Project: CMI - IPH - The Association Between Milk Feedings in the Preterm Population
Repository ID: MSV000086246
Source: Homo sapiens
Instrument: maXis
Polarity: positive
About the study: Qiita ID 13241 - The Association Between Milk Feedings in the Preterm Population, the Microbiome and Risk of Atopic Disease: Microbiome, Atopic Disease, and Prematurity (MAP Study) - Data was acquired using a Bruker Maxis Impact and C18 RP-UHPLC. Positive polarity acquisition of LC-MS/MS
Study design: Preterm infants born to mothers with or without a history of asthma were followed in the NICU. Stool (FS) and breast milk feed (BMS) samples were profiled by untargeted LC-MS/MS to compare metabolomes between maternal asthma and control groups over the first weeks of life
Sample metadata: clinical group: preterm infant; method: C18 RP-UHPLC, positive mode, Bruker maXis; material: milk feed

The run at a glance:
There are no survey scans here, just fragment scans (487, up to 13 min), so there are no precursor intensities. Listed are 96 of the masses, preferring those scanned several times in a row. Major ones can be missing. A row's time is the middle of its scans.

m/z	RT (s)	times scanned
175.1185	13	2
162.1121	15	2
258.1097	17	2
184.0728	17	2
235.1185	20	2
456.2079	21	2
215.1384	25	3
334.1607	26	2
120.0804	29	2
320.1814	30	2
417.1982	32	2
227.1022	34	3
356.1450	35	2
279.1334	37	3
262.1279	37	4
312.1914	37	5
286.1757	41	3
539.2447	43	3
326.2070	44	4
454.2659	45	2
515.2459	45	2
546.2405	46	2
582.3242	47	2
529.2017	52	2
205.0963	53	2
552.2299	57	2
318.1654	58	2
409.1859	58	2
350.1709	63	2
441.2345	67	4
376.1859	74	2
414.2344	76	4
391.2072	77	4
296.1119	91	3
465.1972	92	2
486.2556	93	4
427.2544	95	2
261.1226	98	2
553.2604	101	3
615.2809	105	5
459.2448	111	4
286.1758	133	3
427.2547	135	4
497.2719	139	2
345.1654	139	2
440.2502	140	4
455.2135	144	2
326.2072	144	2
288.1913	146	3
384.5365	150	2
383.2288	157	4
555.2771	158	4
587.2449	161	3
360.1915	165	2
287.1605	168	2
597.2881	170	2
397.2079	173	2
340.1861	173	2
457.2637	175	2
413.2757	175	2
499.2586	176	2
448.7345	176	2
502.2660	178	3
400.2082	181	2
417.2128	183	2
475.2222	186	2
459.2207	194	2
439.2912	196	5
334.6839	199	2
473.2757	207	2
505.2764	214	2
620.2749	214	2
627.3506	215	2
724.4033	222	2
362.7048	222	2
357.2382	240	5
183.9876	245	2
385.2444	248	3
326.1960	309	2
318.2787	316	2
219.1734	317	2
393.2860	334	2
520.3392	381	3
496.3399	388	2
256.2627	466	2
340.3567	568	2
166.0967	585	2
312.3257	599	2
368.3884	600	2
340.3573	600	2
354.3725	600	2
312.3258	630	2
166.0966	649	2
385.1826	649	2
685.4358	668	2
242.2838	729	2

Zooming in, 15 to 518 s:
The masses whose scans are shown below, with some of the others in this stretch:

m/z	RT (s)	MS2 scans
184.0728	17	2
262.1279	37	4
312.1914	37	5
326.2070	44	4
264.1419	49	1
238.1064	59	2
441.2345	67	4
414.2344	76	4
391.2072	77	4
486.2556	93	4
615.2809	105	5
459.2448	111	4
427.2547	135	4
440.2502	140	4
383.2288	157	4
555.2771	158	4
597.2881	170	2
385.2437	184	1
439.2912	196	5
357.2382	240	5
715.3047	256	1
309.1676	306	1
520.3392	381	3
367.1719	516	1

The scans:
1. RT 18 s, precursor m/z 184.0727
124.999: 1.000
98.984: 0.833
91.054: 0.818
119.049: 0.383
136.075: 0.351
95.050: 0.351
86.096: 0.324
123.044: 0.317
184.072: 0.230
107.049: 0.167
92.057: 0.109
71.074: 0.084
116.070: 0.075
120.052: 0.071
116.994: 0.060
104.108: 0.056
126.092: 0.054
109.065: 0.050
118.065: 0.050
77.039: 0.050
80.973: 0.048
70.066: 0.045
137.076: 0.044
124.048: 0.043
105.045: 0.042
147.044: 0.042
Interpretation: Likely Phosphocholine, C[N+](C)(C)CCOP(=O)([O-])O (C5H15NO4P, [M]+). (p = 0.85).
Fragment ions: m/z 184.072 precursor; m/z 124.999 C2H6O4P+ (loss of C3H9N); m/z 98.984 H4O4P+ (loss of C5H11N); m/z 86.096 C5H12N+ (loss of H3PO4); m/z 80.973 H2O3P+ (loss of C5H13NO); m/z 70.066 C4H8N+
Chance of each structure for C5H14NO4P [M]+: Phosphocholine, C[N+](C)(C)CCOP(=O)([O-])O (85%); other (15%)

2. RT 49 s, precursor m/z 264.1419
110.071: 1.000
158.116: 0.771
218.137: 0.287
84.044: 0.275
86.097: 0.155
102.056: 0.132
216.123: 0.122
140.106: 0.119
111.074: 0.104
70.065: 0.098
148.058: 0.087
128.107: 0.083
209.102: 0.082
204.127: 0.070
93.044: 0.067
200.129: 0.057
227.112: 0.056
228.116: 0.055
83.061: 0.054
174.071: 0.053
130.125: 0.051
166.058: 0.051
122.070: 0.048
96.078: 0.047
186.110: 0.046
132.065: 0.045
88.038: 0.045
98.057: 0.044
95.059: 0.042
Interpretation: Neutral losses: CH2O2 to 218.137. Small ions: 128.107 C7H14NO+, 93.044 C5H5N2+, 86.097 C5H12N+, 84.044 C4H6NO+, 83.061 C4H7N2+, 70.065 C4H8N+. Possible markers: 86.097 (leucine or isoleucine immonium), 84.044 (glutamate or glutamine fragment).

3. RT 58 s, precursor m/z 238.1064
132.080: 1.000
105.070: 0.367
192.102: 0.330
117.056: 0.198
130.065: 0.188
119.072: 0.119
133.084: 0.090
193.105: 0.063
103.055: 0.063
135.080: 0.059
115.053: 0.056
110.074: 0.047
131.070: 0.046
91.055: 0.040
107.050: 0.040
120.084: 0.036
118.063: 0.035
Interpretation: [M+H]+ of C12H15NO4; a weak lead is 2-[(2-methoxyacetyl)amino]-3-phenylpropanoic acid, COCC(=O)NC(Cc1ccccc1)C(=O)O or something close to it. (p = 0.51).
Fragment ions: m/z 192.102 C11H14NO2+ (loss of CH2O2); m/z 135.080 C9H11O+ (loss of C3H5NO3); m/z 132.080 C9H10N+ (loss of C3H6O4); m/z 130.065 C9H8N+ (loss of C3H8O4); m/z 119.072 C8H9N+•; m/z 117.056 C8H7N+•; m/z 105.070 C8H9+ (loss of C4H7NO4); m/z 103.055 C8H7+ (loss of C4H9NO4)
Chance of each structure for C12H15NO4 [M+H]+: 2-[(2-methoxyacetyl)amino]-3-phenylpropanoic acid, COCC(=O)NC(Cc1ccccc1)C(=O)O (34%); N-lactoyl-phenylalanine, CC(O)C(=O)NC(Cc1ccccc1)C(=O)O (5%); other (61%)

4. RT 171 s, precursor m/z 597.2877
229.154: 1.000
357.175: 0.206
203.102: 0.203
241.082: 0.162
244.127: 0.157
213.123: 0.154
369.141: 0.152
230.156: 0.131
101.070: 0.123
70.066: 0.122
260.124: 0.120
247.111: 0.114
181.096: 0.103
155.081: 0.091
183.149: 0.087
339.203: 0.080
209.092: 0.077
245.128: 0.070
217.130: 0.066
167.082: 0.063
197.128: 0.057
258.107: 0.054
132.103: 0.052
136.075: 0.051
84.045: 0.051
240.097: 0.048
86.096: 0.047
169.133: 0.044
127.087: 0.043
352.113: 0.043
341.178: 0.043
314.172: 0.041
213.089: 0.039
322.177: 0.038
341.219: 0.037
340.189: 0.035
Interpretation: Likely formula C26H40N6O10 ([M+H]+, ion C26H41N6O10+). (p = 0.88).
Fragment ions: m/z 352.113 C15H18N3O7+; m/z 339.203 C16H27N4O4+; m/z 260.124 C10H18N3O5+; m/z 258.107 C10H16N3O5+; m/z 247.111 C18H15O+; m/z 240.097 C10H14N3O4+; m/z 229.154 C11H21N2O3+; m/z 213.123 C10H17N2O3+; m/z 209.092 C10H13N2O3+; m/z 197.128 C10H17N2O2+; m/z 183.149 C10H19N2O+; m/z 181.096 C9H13N2O2+; m/z 169.133 C9H17N2O+; m/z 155.081 C7H11N2O2+; m/z 136.075 C8H10NO+; m/z 127.087 C6H11N2O+; m/z 101.070 C4H9N2O+; m/z 86.096 C5H12N+; m/z 70.066 C4H8N+

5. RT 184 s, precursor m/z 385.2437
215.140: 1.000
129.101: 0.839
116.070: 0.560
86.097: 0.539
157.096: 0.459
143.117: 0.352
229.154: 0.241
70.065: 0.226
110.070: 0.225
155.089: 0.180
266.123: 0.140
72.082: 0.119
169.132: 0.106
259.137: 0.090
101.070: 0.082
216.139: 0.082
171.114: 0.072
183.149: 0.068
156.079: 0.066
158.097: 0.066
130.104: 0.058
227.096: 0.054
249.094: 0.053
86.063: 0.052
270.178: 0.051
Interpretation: Likely formula C18H32N4O5 ([M+H]+, ion C18H33N4O5+). (p = 0.98).
Fragment ions: m/z 229.154 C11H21N2O3+ (loss of C7H12N2O2); m/z 183.149 C10H19N2O+; m/z 157.096 C7H13N2O2+; m/z 143.117 C7H15N2O+; m/z 129.101 C6H13N2O+; m/z 116.070 C5H10NO2+; m/z 110.070 C5H8N3+; m/z 101.070 C4H9N2O+; m/z 86.097 C5H12N+; m/z 70.065 C4H8N+

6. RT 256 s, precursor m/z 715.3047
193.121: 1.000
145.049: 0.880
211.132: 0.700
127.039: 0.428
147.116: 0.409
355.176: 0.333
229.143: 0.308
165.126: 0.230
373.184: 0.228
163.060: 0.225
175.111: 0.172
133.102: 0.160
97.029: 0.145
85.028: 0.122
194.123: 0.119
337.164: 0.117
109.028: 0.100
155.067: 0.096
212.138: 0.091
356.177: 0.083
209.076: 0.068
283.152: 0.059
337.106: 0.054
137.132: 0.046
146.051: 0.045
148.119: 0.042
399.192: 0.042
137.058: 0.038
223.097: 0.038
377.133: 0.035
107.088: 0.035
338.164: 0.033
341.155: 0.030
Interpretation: Best ion formula, uncertain: C30H51O19+. (p = 0.69).
Fragment ions: m/z 373.184 C18H29O8+; m/z 355.176 C18H27O7+; m/z 337.164 C18H25O6+; m/z 337.106 C20H17O5+; m/z 283.152 C15H23O5+; m/z 229.143 C12H21O4+; m/z 211.132 C12H19O3+; m/z 193.121 C12H17O2+; m/z 175.111 C12H15O+; m/z 165.126 C11H17O+; m/z 163.060 C6H11O5+; m/z 147.116 C11H15+; m/z 145.049 C6H9O4+; m/z 137.132 C10H17+; m/z 127.039 C6H7O3+; m/z 109.028 C6H5O2+; m/z 85.028 C4H5O2+

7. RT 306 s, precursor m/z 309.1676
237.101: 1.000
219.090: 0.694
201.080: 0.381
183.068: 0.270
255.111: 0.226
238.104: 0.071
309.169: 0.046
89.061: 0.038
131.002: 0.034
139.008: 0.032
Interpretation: Best ion formula, uncertain: C17H25O5+. This ion alone may not settle the call. Much of the strong signal is not assigned to this ion.

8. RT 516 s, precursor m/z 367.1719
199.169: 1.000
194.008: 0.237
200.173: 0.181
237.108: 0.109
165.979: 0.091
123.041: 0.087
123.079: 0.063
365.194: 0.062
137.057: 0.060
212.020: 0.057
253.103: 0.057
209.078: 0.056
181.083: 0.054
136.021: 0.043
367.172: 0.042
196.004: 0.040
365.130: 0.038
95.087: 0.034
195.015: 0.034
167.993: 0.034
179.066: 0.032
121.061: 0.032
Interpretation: Best ion formula, uncertain: C17H28NaO7+. This spectrum alone may not be enough to confirm it. (p = 0.63).
Fragment ions: m/z 367.172 precursor; m/z 253.103 C11H18NaO5+ (loss of C6H10O2); m/z 237.108 C11H18NaO4+ (loss of C6H10O3); m/z 209.078 C9H14NaO4+ (loss of C8H14O3); m/z 199.169 C12H23O2+ (loss of C5H5NaO5); m/z 181.083 C8H14NaO3+ (loss of C9H14O4); m/z 137.057 C6H10NaO2+; m/z 123.041 C5H8NaO2+

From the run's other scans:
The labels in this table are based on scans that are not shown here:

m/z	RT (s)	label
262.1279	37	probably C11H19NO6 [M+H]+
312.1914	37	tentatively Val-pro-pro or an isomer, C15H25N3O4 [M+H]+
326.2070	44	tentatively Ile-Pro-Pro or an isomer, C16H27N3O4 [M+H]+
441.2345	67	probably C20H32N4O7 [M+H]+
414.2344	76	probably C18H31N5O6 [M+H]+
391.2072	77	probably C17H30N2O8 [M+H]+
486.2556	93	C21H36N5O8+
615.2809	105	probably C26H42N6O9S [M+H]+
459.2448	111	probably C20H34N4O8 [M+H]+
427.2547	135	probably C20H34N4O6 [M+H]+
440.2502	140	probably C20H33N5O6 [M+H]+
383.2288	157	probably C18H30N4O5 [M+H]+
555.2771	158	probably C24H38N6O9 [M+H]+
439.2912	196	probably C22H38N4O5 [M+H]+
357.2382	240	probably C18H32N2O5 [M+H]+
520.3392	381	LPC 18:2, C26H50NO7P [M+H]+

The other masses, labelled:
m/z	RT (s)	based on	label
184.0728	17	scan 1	likely Phosphocholine, C5H15NO4P [M]+
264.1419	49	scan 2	unknown
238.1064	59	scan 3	tentatively 2-[(2-methoxyacetyl)amino]-3-phenylpropanoic acid or an isomer, C12H15NO4 [M+H]+
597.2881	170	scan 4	probably C26H40N6O10 [M+H]+
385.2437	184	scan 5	probably C18H32N4O5 [M+H]+
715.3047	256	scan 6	tentatively C30H51O19+
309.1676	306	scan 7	tentatively C17H25O5+ (the spectrum may be mixed)
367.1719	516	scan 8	tentatively C17H28NaO7+